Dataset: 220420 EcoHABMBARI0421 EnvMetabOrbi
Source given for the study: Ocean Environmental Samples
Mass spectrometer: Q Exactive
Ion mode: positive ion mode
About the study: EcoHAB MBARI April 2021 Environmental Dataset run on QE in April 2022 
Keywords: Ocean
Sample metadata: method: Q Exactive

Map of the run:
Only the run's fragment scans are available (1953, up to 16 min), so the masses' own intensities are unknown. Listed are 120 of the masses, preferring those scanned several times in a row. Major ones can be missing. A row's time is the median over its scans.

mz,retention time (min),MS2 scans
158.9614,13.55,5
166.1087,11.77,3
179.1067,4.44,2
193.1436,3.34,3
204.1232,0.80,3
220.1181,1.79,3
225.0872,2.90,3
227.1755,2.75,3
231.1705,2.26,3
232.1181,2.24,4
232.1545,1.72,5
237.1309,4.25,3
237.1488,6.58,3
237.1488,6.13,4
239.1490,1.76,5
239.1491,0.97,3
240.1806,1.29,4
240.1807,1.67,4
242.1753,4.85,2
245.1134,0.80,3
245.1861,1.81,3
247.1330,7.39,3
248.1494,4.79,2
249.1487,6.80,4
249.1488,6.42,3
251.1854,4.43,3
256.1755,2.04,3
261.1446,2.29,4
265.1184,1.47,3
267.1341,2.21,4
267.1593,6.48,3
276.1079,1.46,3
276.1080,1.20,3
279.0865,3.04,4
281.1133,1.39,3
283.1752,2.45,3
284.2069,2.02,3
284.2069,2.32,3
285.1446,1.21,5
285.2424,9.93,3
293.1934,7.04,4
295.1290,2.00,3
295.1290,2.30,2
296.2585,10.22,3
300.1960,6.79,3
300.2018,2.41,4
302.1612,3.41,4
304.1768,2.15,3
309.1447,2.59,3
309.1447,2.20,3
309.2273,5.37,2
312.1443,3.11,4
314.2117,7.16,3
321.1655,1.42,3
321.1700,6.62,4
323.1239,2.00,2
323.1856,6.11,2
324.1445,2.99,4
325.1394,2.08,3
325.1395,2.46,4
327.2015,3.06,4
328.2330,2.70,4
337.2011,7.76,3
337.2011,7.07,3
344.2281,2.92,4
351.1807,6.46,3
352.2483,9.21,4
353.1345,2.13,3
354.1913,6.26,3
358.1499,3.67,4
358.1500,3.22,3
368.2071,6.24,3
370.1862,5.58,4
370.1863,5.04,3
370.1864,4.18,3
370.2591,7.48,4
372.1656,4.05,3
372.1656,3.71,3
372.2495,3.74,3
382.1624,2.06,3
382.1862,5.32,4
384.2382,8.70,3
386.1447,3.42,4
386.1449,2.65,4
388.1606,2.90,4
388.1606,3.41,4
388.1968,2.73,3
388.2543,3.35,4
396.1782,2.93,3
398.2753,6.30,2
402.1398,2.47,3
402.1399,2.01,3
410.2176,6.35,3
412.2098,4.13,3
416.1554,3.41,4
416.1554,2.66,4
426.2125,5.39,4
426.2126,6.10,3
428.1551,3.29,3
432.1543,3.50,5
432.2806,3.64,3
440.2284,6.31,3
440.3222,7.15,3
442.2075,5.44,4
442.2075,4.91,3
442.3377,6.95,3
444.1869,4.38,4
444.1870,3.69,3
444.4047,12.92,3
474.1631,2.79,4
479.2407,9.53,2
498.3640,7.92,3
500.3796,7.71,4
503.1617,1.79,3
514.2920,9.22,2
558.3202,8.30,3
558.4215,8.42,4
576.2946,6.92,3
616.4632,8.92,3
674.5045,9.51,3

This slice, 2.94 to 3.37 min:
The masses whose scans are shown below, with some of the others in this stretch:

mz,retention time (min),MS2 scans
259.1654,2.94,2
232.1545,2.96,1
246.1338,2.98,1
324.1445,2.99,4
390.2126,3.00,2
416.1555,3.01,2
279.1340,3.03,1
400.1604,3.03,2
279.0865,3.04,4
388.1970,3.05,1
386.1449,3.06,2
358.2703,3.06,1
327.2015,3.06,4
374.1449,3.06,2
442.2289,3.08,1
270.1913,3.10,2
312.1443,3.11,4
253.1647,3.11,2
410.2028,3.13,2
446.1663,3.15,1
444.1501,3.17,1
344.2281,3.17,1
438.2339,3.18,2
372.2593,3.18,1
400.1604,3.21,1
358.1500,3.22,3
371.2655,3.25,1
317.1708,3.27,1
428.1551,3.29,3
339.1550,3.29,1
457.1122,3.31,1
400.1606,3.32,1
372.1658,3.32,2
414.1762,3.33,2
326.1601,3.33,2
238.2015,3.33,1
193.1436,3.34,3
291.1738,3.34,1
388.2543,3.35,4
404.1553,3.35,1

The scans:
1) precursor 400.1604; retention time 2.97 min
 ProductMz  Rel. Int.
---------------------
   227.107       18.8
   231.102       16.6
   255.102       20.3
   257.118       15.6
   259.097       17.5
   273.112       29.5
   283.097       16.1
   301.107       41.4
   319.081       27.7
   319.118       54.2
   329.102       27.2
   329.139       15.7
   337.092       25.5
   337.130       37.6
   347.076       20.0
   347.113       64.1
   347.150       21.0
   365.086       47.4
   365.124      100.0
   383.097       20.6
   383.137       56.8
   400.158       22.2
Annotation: Ion C18H26NO9+, likely [M+NH4]+ of C18H22O9; structure open. Estimated probability 0.98.
Peak assignments: m/z 227.107 C15H15O2+; m/z 231.102 C14H15O3+; m/z 255.102 C16H15O3+; m/z 257.118 C16H17O3+; m/z 259.097 C15H15O4+; m/z 273.112 C16H17O4+; m/z 283.097 C17H15O4+; m/z 301.107 C17H17O5+; m/z 319.081 C16H15O7+; m/z 319.118 C17H19O6+; m/z 329.102 C18H17O6+; m/z 337.092 C16H17O8+; m/z 347.113 C18H19O7+ (loss of 2 H2O + NH3); m/z 365.124 C18H21O8+ (loss of H2O + NH3); m/z 400.158 C18H26NO9+ (precursor)

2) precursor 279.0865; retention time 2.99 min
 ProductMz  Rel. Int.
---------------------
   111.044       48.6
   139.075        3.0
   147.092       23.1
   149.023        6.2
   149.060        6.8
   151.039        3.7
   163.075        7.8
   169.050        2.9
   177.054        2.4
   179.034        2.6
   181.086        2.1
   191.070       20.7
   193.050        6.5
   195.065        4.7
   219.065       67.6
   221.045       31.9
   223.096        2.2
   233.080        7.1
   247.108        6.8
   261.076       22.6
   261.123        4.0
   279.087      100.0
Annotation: Ion formula probably C14H15O6+. Estimated probability 0.75.
Peak assignments: m/z 111.044 C6H7O2+; m/z 139.075 C8H11O2+; m/z 149.023 C8H5O3+; m/z 149.060 C9H9O2+; m/z 151.039 C8H7O3+; m/z 163.075 C10H11O2+; m/z 169.050 C8H9O4+; m/z 191.070 C11H11O3+ (loss of C3H4O3); m/z 193.050 C10H9O4+ (loss of C4H6O2); m/z 195.065 C10H11O4+ (loss of C4H4O2); m/z 219.065 C12H11O4+ (loss of C2H4O2); m/z 221.045 C11H9O5+ (loss of C3H6O); m/z 233.080 C13H13O4+ (loss of CH2O2); m/z 261.076 C14H13O5+ (loss of H2O); m/z 279.087 C14H15O6+ (precursor)

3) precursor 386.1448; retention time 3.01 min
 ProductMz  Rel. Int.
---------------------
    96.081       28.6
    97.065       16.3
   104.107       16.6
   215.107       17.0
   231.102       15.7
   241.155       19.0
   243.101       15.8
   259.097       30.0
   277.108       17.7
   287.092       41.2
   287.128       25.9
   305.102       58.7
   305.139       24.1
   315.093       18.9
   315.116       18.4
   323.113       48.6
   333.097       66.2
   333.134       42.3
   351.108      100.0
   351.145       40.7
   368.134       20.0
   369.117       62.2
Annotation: Ion formula C17H24NO9+; adduct and structure open. Estimated probability 1.00.
Peak assignments: m/z 97.065 C6H9O+; m/z 215.107 C14H15O2+; m/z 231.102 C14H15O3+; m/z 243.101 C15H15O3+; m/z 259.097 C15H15O4+; m/z 277.108 C15H17O5+; m/z 287.092 C16H15O5+; m/z 305.102 C16H17O6+; m/z 323.113 C16H19O7+ (loss of CH5NO2); m/z 333.097 C17H17O7+ (loss of 2 H2O + NH3); m/z 351.108 C17H19O8+ (loss of H2O + NH3); m/z 368.134 C17H22NO8+ (loss of H2O)

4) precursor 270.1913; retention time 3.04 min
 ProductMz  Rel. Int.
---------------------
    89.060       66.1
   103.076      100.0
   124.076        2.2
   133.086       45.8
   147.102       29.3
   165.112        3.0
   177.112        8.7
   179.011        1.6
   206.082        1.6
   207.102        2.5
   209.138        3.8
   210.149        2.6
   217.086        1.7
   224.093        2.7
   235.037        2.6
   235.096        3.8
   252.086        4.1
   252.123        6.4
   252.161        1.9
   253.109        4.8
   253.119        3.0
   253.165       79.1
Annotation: C11H24O6, seen as [M+NH4]+; assigned to 2,5,8,11,14-Pentaoxahexadecan-16-ol, COCCOCCOCCOCCOCCO. Estimated probability 0.94. Likely class: Organooxygen compounds.
Structure candidates for C11H24O6 [M+NH4]+, most likely first: 2,5,8,11,14-Pentaoxahexadecan-16-ol, COCCOCCOCCOCCOCCO (0.94); something else (0.06)
Peak assignments: m/z 89.060 C4H9O2+; m/z 103.076 C5H11O2+; m/z 133.086 C6H13O3+; m/z 147.102 C7H15O3+; m/z 177.112 C8H17O4+; m/z 253.165 C11H25O6+ (loss of NH3)

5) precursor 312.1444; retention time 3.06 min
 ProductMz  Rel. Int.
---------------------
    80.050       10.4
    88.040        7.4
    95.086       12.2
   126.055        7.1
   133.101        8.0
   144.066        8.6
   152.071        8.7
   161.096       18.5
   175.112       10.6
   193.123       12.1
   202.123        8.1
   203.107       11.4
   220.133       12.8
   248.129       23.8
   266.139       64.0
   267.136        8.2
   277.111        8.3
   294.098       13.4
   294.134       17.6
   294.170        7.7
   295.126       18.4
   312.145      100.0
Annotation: Ion C15H22NO6+, likely [M+H]+ of C15H21NO6; structure open. Estimated probability 0.99.
Structure candidates for C15H21NO6 [M+H]+, most likely first: Domoic acid, CC(=CC=CC(C)C(=O)O)C1CNC(C(=O)O)C1CC(=O)O (0.11); something else (0.89)
Peak assignments: m/z 80.050 C5H6N+; m/z 88.040 C3H6NO2+; m/z 95.086 C7H11+; m/z 126.055 C6H8NO2+; m/z 133.101 C10H13+; m/z 144.066 C6H10NO3+; m/z 152.071 C8H10NO2+; m/z 161.096 C11H13O+; m/z 175.112 C12H15O+; m/z 193.123 C12H17O2+; m/z 202.123 C13H16NO+; m/z 203.107 C13H15O2+; m/z 220.133 C13H18NO2+ (loss of C2H4O4); m/z 248.129 C14H18NO3+ (loss of CH2O2 + H2O); m/z 266.139 C14H20NO4+ (loss of CH2O2); m/z 294.134 C15H20NO5+ (loss of H2O); m/z 312.145 C15H22NO6+ (precursor)

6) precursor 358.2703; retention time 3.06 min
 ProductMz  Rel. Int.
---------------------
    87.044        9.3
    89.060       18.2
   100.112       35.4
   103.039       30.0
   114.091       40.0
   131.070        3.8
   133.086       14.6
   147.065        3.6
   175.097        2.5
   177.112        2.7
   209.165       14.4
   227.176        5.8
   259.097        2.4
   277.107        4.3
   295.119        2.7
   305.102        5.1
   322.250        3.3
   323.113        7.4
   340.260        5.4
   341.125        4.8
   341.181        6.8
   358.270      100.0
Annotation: Tentatively 6-[6-(6-aminohexanoylamino)hexanoylamino]hexanoic acid, NCCCCCC(=O)NCCCCCC(=O)NCCCCCC(=O)O or a related isomer (C18H35N3O4, [M+H]+). Estimated probability 0.51.
Structure candidates for C18H35N3O4 [M+H]+, most likely first: 6-[6-(6-aminohexanoylamino)hexanoylamino]hexanoic acid, NCCCCCC(=O)NCCCCCC(=O)NCCCCCC(=O)O (0.27); something else (0.73)
Peak assignments: m/z 87.044 C4H7O2+; m/z 100.112 C6H14N+; m/z 103.039 C4H7O3+; m/z 114.091 C6H12NO+; m/z 131.070 C6H11O3+; m/z 147.065 C6H11O4+; m/z 175.097 C8H15O4+; m/z 209.165 C12H21N2O+; m/z 227.176 C12H23N2O2+; m/z 322.250 C18H32N3O2+ (loss of 2 H2O); m/z 340.260 C18H34N3O3+ (loss of H2O); m/z 358.270 C18H36N3O4+ (precursor)

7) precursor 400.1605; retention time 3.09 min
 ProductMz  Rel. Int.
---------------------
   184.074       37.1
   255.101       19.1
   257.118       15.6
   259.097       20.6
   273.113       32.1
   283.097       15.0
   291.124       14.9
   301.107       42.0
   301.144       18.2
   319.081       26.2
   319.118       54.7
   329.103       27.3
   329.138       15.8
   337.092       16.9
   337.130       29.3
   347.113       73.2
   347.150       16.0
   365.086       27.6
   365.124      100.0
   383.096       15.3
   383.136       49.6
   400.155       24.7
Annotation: Level 4: C18H26NO9+.
Peak assignments: m/z 255.101 C16H15O3+; m/z 257.118 C16H17O3+; m/z 259.097 C15H15O4+; m/z 273.113 C16H17O4+; m/z 283.097 C17H15O4+; m/z 291.124 C16H19O5+; m/z 301.107 C17H17O5+; m/z 319.081 C16H15O7+; m/z 319.118 C17H19O6+; m/z 329.103 C18H17O6+; m/z 337.092 C16H17O8+; m/z 347.113 C18H19O7+ (loss of 2 H2O + NH3); m/z 365.124 C18H21O8+ (loss of H2O + NH3)

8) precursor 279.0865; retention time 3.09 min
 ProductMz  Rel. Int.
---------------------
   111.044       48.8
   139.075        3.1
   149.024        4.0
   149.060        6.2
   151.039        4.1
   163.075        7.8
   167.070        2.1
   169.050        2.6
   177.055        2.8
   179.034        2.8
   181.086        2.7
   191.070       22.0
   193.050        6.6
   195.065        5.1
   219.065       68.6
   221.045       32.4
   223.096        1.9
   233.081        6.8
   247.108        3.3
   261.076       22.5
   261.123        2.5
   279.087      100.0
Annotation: Ion formula C14H15O6+; adduct and structure open. Estimated probability 1.00.
Peak assignments: m/z 111.044 C6H7O2+; m/z 139.075 C8H11O2+; m/z 149.024 C8H5O3+; m/z 149.060 C9H9O2+; m/z 151.039 C8H7O3+; m/z 163.075 C10H11O2+; m/z 177.055 C10H9O3+; m/z 179.034 C9H7O4+; m/z 191.070 C11H11O3+ (loss of C3H4O3); m/z 193.050 C10H9O4+ (loss of C4H6O2); m/z 195.065 C10H11O4+ (loss of C4H4O2); m/z 219.065 C12H11O4+ (loss of C2H4O2); m/z 221.045 C11H9O5+ (loss of C3H6O); m/z 233.081 C13H13O4+ (loss of CH2O2); m/z 261.076 C14H13O5+ (loss of H2O); m/z 279.087 C14H15O6+ (precursor)

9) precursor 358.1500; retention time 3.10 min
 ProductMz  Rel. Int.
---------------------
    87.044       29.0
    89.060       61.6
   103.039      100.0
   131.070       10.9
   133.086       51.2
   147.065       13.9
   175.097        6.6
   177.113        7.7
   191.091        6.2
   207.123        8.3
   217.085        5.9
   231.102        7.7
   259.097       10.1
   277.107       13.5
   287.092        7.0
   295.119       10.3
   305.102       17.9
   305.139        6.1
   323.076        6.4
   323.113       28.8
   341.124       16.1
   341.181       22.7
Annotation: Ion formula C16H24NO8+; adduct and structure open. Estimated probability 1.00.
Peak assignments: m/z 87.044 C4H7O2+; m/z 89.060 C4H9O2+; m/z 103.039 C4H7O3+; m/z 131.070 C6H11O3+; m/z 133.086 C6H13O3+; m/z 147.065 C6H11O4+; m/z 175.097 C8H15O4+; m/z 177.113 C8H17O4+; m/z 191.091 C8H15O5+; m/z 207.123 C9H19O5+; m/z 217.085 C13H13O3+; m/z 231.102 C14H15O3+; m/z 259.097 C15H15O4+; m/z 277.107 C15H17O5+; m/z 287.092 C16H15O5+; m/z 305.102 C16H17O6+ (loss of 2 H2O + NH3); m/z 323.113 C16H19O7+ (loss of H2O + NH3); m/z 341.124 C16H21O8+ (loss of NH3)

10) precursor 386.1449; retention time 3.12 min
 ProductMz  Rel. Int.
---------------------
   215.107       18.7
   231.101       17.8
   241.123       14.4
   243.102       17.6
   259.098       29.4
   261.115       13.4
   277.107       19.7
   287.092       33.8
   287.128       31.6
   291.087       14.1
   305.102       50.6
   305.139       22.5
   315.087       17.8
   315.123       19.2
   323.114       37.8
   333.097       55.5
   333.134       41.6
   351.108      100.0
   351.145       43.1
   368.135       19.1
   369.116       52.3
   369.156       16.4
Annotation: Ion C17H24NO9+, likely [M+NH4]+ of C17H20O9; structure open. Estimated probability 0.95.
Peak assignments: m/z 215.107 C14H15O2+; m/z 231.101 C14H15O3+; m/z 241.123 C16H17O2+; m/z 243.102 C15H15O3+; m/z 259.098 C15H15O4+; m/z 277.107 C15H17O5+; m/z 287.092 C16H15O5+; m/z 291.087 C15H15O6+; m/z 305.102 C16H17O6+; m/z 315.087 C17H15O6+; m/z 333.097 C17H17O7+ (loss of 2 H2O + NH3); m/z 351.108 C17H19O8+ (loss of H2O + NH3); m/z 368.135 C17H22NO8+ (loss of H2O)

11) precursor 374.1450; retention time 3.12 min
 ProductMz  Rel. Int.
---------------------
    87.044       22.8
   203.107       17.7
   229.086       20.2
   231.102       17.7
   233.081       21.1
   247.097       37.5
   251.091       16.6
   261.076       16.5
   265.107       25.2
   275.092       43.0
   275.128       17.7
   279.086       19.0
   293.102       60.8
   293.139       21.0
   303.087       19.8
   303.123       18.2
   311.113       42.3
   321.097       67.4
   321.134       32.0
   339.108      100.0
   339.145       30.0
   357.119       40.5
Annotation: Ion formula C16H24NO9+; adduct and structure open. Estimated probability 1.00.
Peak assignments: m/z 87.044 C4H7O2+; m/z 203.107 C13H15O2+; m/z 229.086 C14H13O3+; m/z 231.102 C14H15O3+; m/z 233.081 C13H13O4+; m/z 247.097 C14H15O4+; m/z 251.091 C13H15O5+; m/z 261.076 C14H13O5+; m/z 265.107 C14H17O5+; m/z 275.092 C15H15O5+; m/z 279.086 C14H15O6+; m/z 293.102 C15H17O6+; m/z 303.087 C16H15O6+; m/z 311.113 C15H19O7+ (loss of CH5NO2); m/z 321.097 C16H17O7+ (loss of 2 H2O + NH3); m/z 339.108 C16H19O8+ (loss of H2O + NH3); m/z 357.119 C16H21O9+ (loss of NH3)

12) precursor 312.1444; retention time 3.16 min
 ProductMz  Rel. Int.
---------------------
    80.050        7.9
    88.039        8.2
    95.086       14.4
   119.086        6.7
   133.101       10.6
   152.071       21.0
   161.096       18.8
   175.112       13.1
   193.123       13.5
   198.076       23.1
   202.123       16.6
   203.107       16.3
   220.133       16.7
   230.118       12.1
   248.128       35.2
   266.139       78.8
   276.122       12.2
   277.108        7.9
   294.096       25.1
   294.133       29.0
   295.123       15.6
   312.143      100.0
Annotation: Ion C15H22NO6+, likely [M+H]+ of C15H21NO6; structure open. Estimated probability 0.99.
Structure candidates for C15H21NO6 [M+H]+, most likely first: Domoic acid, CC(=CC=CC(C)C(=O)O)C1CNC(C(=O)O)C1CC(=O)O (0.11); something else (0.89)
Peak assignments: m/z 80.050 C5H6N+; m/z 88.039 C3H6NO2+; m/z 95.086 C7H11+; m/z 119.086 C9H11+; m/z 133.101 C10H13+; m/z 152.071 C8H10NO2+; m/z 161.096 C11H13O+; m/z 175.112 C12H15O+; m/z 193.123 C12H17O2+; m/z 198.076 C9H12NO4+; m/z 202.123 C13H16NO+; m/z 203.107 C13H15O2+; m/z 220.133 C13H18NO2+ (loss of C2H4O4); m/z 230.118 C14H16NO2+; m/z 248.128 C14H18NO3+ (loss of CH2O2 + H2O); m/z 266.139 C14H20NO4+ (loss of CH2O2); m/z 277.108 C15H17O5+ (loss of H2O + NH3); m/z 312.143 C15H22NO6+ (precursor)

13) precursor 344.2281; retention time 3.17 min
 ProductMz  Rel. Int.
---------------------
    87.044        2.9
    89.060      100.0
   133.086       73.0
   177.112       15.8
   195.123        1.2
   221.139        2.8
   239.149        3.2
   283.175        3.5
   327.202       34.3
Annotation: C14H30O8, seen as [M+NH4]+; assigned to heptaethylene glycol, OCCOCCOCCOCCOCCOCCOCCO. Estimated probability 0.96. Likely class: Organooxygen compounds.
Structure candidates for C14H30O8 [M+NH4]+, most likely first: heptaethylene glycol, OCCOCCOCCOCCOCCOCCOCCO (0.96); something else (0.04)
Peak assignments: m/z 89.060 C4H9O2+; m/z 133.086 C6H13O3+; m/z 177.112 C8H17O4+; m/z 327.202 C14H31O8+ (loss of NH3)

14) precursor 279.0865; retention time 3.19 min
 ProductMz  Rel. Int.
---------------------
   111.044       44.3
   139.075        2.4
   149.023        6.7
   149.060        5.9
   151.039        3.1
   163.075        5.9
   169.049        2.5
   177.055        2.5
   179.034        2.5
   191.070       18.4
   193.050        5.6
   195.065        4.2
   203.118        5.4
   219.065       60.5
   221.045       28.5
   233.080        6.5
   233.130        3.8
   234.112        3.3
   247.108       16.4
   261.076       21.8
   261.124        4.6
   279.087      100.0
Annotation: Ion formula C14H15O6+; adduct and structure open. Estimated probability 1.00.
Peak assignments: m/z 111.044 C6H7O2+; m/z 149.023 C8H5O3+; m/z 149.060 C9H9O2+; m/z 151.039 C8H7O3+; m/z 163.075 C10H11O2+; m/z 169.049 C8H9O4+; m/z 177.055 C10H9O3+; m/z 179.034 C9H7O4+; m/z 191.070 C11H11O3+ (loss of C3H4O3); m/z 193.050 C10H9O4+ (loss of C4H6O2); m/z 195.065 C10H11O4+ (loss of C4H4O2); m/z 219.065 C12H11O4+ (loss of C2H4O2); m/z 221.045 C11H9O5+ (loss of C3H6O); m/z 261.076 C14H13O5+ (loss of H2O); m/z 279.087 C14H15O6+ (precursor)

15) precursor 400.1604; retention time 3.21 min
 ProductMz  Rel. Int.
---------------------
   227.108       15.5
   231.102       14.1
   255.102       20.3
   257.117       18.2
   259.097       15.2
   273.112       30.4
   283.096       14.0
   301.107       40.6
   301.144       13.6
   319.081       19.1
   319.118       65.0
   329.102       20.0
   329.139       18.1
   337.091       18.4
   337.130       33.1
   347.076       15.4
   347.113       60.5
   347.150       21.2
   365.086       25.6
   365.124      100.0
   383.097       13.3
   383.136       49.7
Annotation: Ion C18H26NO9+, likely [M+NH4]+ of C18H22O9; structure open. Estimated probability 0.97.
Peak assignments: m/z 227.108 C15H15O2+; m/z 231.102 C14H15O3+; m/z 255.102 C16H15O3+; m/z 257.117 C16H17O3+; m/z 259.097 C15H15O4+; m/z 273.112 C16H17O4+; m/z 283.096 C17H15O4+; m/z 301.107 C17H17O5+; m/z 319.081 C16H15O7+; m/z 319.118 C17H19O6+; m/z 329.102 C18H17O6+; m/z 337.091 C16H17O8+; m/z 347.113 C18H19O7+ (loss of 2 H2O + NH3); m/z 365.124 C18H21O8+ (loss of H2O + NH3)

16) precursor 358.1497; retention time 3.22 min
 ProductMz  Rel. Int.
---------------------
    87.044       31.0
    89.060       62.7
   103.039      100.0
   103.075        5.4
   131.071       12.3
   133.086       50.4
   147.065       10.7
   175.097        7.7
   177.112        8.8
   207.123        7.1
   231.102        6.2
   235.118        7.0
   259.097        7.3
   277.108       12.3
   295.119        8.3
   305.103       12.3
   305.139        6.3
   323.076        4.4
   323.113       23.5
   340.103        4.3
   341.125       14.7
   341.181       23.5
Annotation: Ion C16H24NO8+, likely [M+NH4]+ of C16H20O8; structure open. Estimated probability 0.99.
Peak assignments: m/z 87.044 C4H7O2+; m/z 89.060 C4H9O2+; m/z 103.039 C4H7O3+; m/z 103.075 C5H11O2+; m/z 131.071 C6H11O3+; m/z 133.086 C6H13O3+; m/z 147.065 C6H11O4+; m/z 175.097 C8H15O4+; m/z 177.112 C8H17O4+; m/z 207.123 C9H19O5+; m/z 231.102 C14H15O3+; m/z 235.118 C10H19O6+; m/z 259.097 C15H15O4+; m/z 277.108 C15H17O5+; m/z 295.119 C15H19O6+ (loss of CH5NO2); m/z 305.103 C16H17O6+ (loss of 2 H2O + NH3); m/z 323.113 C16H19O7+ (loss of H2O + NH3)

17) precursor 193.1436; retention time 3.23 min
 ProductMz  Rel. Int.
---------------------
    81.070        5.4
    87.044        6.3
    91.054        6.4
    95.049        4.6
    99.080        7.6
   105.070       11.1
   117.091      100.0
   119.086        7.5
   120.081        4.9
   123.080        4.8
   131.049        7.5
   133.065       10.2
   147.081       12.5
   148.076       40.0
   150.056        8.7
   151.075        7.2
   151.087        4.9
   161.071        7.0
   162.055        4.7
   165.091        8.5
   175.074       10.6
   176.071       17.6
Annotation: Ion C9H21O4+, likely [M+H]+ of C9H20O4; structure open. Estimated probability 0.93. Likely class: Organooxygen compounds.
Peak assignments: m/z 81.070 C6H9+; m/z 87.044 C4H7O2+; m/z 91.054 C7H7+; m/z 95.049 C6H7O+; m/z 99.080 C6H11O+; m/z 105.070 C8H9+; m/z 117.091 C6H13O2+ (loss of C3H8O2); m/z 123.080 C8H11O+

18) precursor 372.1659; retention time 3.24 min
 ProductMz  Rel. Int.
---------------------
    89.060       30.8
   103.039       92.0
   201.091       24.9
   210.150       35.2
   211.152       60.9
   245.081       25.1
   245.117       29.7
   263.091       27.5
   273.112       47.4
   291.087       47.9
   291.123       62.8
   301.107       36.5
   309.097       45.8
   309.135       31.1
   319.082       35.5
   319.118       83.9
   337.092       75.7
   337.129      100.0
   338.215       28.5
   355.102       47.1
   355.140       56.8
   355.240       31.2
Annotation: Ion formula C17H26NO8+; adduct and structure open. Estimated probability 1.00.
Peak assignments: m/z 89.060 C4H9O2+; m/z 103.039 C4H7O3+; m/z 201.091 C13H13O2+; m/z 210.150 C12H20NO2+; m/z 245.081 C14H13O4+; m/z 245.117 C15H17O3+; m/z 263.091 C14H15O5+; m/z 273.112 C16H17O4+; m/z 291.087 C15H15O6+; m/z 291.123 C16H19O5+; m/z 301.107 C17H17O5+; m/z 309.097 C15H17O7+; m/z 319.118 C17H19O6+ (loss of 2 H2O + NH3); m/z 337.129 C17H21O7+ (loss of H2O + NH3)

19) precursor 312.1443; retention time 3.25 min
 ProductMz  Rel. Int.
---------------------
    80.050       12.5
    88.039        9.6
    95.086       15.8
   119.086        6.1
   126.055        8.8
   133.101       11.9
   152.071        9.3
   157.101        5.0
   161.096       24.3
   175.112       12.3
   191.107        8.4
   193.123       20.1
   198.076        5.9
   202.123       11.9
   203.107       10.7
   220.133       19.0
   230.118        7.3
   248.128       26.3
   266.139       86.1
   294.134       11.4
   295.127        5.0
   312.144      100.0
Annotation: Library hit: 3-Pyrrolidineacetic acid, 2-carboxy-4-[(1Z,3E,5R)-5-carboxy-1-methyl-1,3-hexadien-1-yl]-, (2S,3S,4S)-; C15H21NO6; [M+H]+; CC(=CC=CC(C)C(=O)O)C1CNC(C(=O)O)C1CC(=O)O. Class: Organic acids and derivatives > Carboxylic acids and derivatives.
Peak assignments: m/z 80.050 C5H6N+; m/z 88.039 C3H6NO2+; m/z 95.086 C7H11+; m/z 119.086 C9H11+; m/z 126.055 C6H8NO2+; m/z 133.101 C10H13+; m/z 152.071 C8H10NO2+; m/z 157.101 C12H13+; m/z 161.096 C11H13O+; m/z 175.112 C12H15O+; m/z 191.107 C12H15O2+; m/z 193.123 C12H17O2+; m/z 198.076 C9H12NO4+; m/z 202.123 C13H16NO+; m/z 203.107 C13H15O2+; m/z 220.133 C13H18NO2+ (loss of C2H4O4); m/z 230.118 C14H16NO2+; m/z 248.128 C14H18NO3+ (loss of CH2O2 + H2O); m/z 266.139 C14H20NO4+ (loss of CH2O2); m/z 294.134 C15H20NO5+ (loss of H2O); m/z 312.144 C15H22NO6+ (precursor)

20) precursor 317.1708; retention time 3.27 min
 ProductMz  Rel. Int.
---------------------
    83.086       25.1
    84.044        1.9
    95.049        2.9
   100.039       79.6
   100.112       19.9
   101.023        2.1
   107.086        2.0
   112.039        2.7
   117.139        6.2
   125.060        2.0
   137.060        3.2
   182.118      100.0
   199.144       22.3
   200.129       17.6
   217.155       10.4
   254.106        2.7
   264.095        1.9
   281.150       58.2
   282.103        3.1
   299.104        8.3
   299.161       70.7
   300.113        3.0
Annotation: Likely O=C(O)CCC(=O)NCCCCCCNC(=O)CCC(=O)O (C14H24N2O6, [M+H]+). Estimated probability 0.71.
Structure candidates for C14H24N2O6 [M+H]+, most likely first: O=C(O)CCC(=O)NCCCCCCNC(=O)CCC(=O)O (0.71); something else (0.29)
Peak assignments: m/z 83.086 C6H11+; m/z 100.039 C4H6NO2+; m/z 100.112 C6H14N+; m/z 117.139 C6H17N2+; m/z 182.118 C10H16NO2+; m/z 199.144 C10H19N2O2+; m/z 200.129 C10H18NO3+; m/z 217.155 C10H21N2O3+; m/z 281.150 C14H21N2O4+ (loss of 2 H2O); m/z 299.161 C14H23N2O5+ (loss of H2O)

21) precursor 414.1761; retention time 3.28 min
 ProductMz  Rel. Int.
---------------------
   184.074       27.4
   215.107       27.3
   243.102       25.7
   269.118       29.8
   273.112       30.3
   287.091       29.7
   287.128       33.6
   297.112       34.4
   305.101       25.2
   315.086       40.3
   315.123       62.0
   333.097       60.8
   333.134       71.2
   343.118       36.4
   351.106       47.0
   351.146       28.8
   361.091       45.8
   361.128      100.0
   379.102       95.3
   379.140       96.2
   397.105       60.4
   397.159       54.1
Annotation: Ion C19H28NO9+, likely [M+NH4]+ of C19H24O9; structure open. Estimated probability 0.96.
Peak assignments: m/z 215.107 C14H15O2+; m/z 269.118 C17H17O3+; m/z 273.112 C16H17O4+; m/z 287.091 C16H15O5+; m/z 287.128 C17H19O4+; m/z 297.112 C18H17O4+; m/z 305.101 C16H17O6+; m/z 315.086 C17H15O6+; m/z 315.123 C18H19O5+; m/z 333.097 C17H17O7+; m/z 333.134 C18H21O6+; m/z 343.118 C19H19O6+; m/z 361.128 C19H21O7+ (loss of 2 H2O + NH3)

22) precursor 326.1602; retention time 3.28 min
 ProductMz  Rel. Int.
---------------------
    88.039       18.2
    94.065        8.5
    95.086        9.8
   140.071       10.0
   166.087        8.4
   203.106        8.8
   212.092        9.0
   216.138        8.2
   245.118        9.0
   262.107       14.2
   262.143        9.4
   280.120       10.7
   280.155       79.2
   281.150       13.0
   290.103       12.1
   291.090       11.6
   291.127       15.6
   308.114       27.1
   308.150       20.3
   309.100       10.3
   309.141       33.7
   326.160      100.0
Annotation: Ion C16H24NO6+, likely [M+H]+ of C16H23NO6; structure open. Estimated probability 0.94.
Peak assignments: m/z 88.039 C3H6NO2+; m/z 94.065 C6H8N+; m/z 95.086 C7H11+; m/z 140.071 C7H10NO2+; m/z 166.087 C9H12NO2+; m/z 203.106 C13H15O2+; m/z 212.092 C10H14NO4+; m/z 216.138 C14H18NO+; m/z 245.118 C15H17O3+; m/z 262.107 C14H16NO4+; m/z 262.143 C15H20NO3+ (loss of CH2O2 + H2O); m/z 280.155 C15H22NO4+ (loss of CH2O2); m/z 308.150 C16H22NO5+ (loss of H2O); m/z 326.160 C16H24NO6+ (precursor)

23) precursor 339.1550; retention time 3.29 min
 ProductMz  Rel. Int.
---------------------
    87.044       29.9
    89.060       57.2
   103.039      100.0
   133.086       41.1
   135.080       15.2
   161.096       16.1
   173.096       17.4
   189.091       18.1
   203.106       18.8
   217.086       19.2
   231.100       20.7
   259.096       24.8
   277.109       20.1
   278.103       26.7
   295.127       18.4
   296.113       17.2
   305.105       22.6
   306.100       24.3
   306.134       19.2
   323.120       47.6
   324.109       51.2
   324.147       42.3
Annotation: Ion formula C16H23N2O6+; adduct and structure open. This scan alone may not settle the call. Estimated probability 0.96.
Peak assignments: m/z 87.044 C4H7O2+; m/z 89.060 C4H9O2+; m/z 103.039 C4H7O3+; m/z 133.086 C6H13O3+; m/z 135.080 C9H11O+; m/z 161.096 C11H13O+; m/z 173.096 C12H13O+; m/z 189.091 C12H13O2+; m/z 203.106 C13H15O2+; m/z 217.086 C13H13O3+; m/z 259.096 C15H15O4+; m/z 278.103 C14H16NO5+ (loss of C2H7NO); m/z 296.113 C14H18NO6+ (loss of C2H5N)

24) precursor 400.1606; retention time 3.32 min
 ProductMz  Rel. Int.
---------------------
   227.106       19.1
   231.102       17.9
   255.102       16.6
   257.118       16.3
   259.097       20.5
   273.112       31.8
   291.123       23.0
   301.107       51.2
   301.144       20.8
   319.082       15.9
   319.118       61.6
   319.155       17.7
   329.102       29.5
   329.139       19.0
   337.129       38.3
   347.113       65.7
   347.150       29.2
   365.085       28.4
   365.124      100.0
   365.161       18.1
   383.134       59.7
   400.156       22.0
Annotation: Ion C18H26NO9+, likely [M+NH4]+ of C18H22O9; structure open. Estimated probability 0.98.
Peak assignments: m/z 227.106 C15H15O2+; m/z 231.102 C14H15O3+; m/z 255.102 C16H15O3+; m/z 257.118 C16H17O3+; m/z 259.097 C15H15O4+; m/z 273.112 C16H17O4+; m/z 291.123 C16H19O5+; m/z 301.107 C17H17O5+; m/z 319.082 C16H15O7+; m/z 319.118 C17H19O6+; m/z 329.102 C18H17O6+; m/z 337.129 C17H21O7+ (loss of CH5NO2); m/z 347.113 C18H19O7+ (loss of 2 H2O + NH3); m/z 365.124 C18H21O8+ (loss of H2O + NH3); m/z 383.134 C18H23O9+ (loss of NH3); m/z 400.156 C18H26NO9+ (precursor)

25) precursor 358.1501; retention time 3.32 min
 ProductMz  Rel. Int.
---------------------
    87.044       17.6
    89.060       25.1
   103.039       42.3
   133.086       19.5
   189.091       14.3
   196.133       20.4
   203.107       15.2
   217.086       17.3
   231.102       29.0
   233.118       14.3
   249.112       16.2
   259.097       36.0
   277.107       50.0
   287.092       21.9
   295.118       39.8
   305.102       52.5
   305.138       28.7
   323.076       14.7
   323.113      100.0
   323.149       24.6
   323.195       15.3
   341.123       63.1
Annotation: Ion formula C16H24NO8+; adduct and structure open. Estimated probability 1.00.
Peak assignments: m/z 87.044 C4H7O2+; m/z 89.060 C4H9O2+; m/z 103.039 C4H7O3+; m/z 133.086 C6H13O3+; m/z 189.091 C12H13O2+; m/z 196.133 C11H18NO2+; m/z 203.107 C13H15O2+; m/z 217.086 C13H13O3+; m/z 231.102 C14H15O3+; m/z 233.118 C14H17O3+; m/z 249.112 C14H17O4+; m/z 259.097 C15H15O4+; m/z 277.107 C15H17O5+; m/z 287.092 C16H15O5+; m/z 295.118 C15H19O6+ (loss of CH5NO2); m/z 305.102 C16H17O6+ (loss of 2 H2O + NH3); m/z 323.113 C16H19O7+ (loss of H2O + NH3); m/z 341.123 C16H21O8+ (loss of NH3)

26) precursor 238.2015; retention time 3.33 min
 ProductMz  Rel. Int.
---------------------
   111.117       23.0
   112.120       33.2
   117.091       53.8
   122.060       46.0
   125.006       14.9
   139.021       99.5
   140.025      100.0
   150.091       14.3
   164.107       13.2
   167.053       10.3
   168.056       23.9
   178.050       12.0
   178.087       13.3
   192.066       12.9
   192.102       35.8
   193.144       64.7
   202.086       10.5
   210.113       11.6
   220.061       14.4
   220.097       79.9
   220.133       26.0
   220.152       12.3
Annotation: Ion formula probably C11H28NO4+. This spectrum alone may not be enough to confirm it.

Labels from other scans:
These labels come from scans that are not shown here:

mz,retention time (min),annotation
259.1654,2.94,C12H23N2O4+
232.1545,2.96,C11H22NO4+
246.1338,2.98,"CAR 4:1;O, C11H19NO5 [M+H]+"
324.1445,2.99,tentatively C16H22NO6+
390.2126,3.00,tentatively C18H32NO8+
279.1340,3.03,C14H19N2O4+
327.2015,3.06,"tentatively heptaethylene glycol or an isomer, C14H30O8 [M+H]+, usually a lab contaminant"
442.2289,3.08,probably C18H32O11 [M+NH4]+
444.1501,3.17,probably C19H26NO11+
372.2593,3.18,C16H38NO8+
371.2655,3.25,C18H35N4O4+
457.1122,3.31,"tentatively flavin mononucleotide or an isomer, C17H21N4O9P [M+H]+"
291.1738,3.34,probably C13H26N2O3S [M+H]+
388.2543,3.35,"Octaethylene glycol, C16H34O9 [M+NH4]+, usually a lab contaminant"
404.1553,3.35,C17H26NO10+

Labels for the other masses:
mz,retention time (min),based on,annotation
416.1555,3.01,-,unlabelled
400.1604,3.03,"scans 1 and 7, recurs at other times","probably C18H22O9 [M+NH4]+ (perhaps background, or a peak's tail)"
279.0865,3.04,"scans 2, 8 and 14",tentatively C14H15O6+
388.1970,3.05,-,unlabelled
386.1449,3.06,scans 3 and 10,probably C17H20O9 [M+NH4]+
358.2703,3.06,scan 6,"tentatively 6-[6-(6-aminohexanoylamino)hexanoylamino]hexanoic acid or an isomer, C18H35N3O4 [M+H]+, usually a lab contaminant"
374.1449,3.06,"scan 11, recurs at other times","C16H24NO9+ (perhaps background, or a peak's tail)"
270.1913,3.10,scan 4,"2,5,8,11,14-Pentaoxahexadecan-16-ol, C11H24O6 [M+NH4]+, usually a lab contaminant"
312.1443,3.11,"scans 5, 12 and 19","putatively 3-Pyrrolidineacetic acid, 2-carboxy-4-[(1Z,3E,5R)-5-carboxy-1-methyl-1,3-hexadien-1-yl]-, (2S,3S,4S)-, C15H21NO6 [M+H]+"
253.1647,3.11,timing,"probably [M+H]+ of the molecule that gives 270.1913 (2,5,8,11,14-Pentaoxahexadecan-16-ol), usually a lab contaminant"
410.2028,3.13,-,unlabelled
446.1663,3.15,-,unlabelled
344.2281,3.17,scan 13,"heptaethylene glycol, C14H30O8 [M+NH4]+, usually a lab contaminant"
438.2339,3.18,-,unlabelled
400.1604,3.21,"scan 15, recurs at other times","probably C18H22O9 [M+NH4]+ (perhaps background, or a peak's tail)"
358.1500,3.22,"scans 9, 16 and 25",probably C16H20O8 [M+NH4]+
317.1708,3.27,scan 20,"likely O=C(O)CCC(=O)NCCCCCCNC(=O)CCC(=O)O, C14H24N2O6 [M+H]+, usually a lab contaminant"
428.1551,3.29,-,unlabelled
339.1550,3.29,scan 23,probably C16H23N2O6+
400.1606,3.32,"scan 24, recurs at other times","probably C18H22O9 [M+NH4]+ (perhaps background, or a peak's tail)"
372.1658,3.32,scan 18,C17H26NO8+
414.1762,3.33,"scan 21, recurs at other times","probably C19H24O9 [M+NH4]+ (perhaps background, or a peak's tail)"
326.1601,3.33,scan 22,probably C16H23NO6 [M+H]+
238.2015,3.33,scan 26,tentatively C11H28NO4+
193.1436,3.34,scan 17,probably C9H20O4 [M+H]+

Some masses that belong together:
- At 3.10 min, 2 masses probably come from one molecule, 2,5,8,11,14-Pentaoxahexadecan-16-ol (C11H24O6), usually a lab contaminant: 270.1913 [M+NH4]+ and 253.1647 [M+H]+.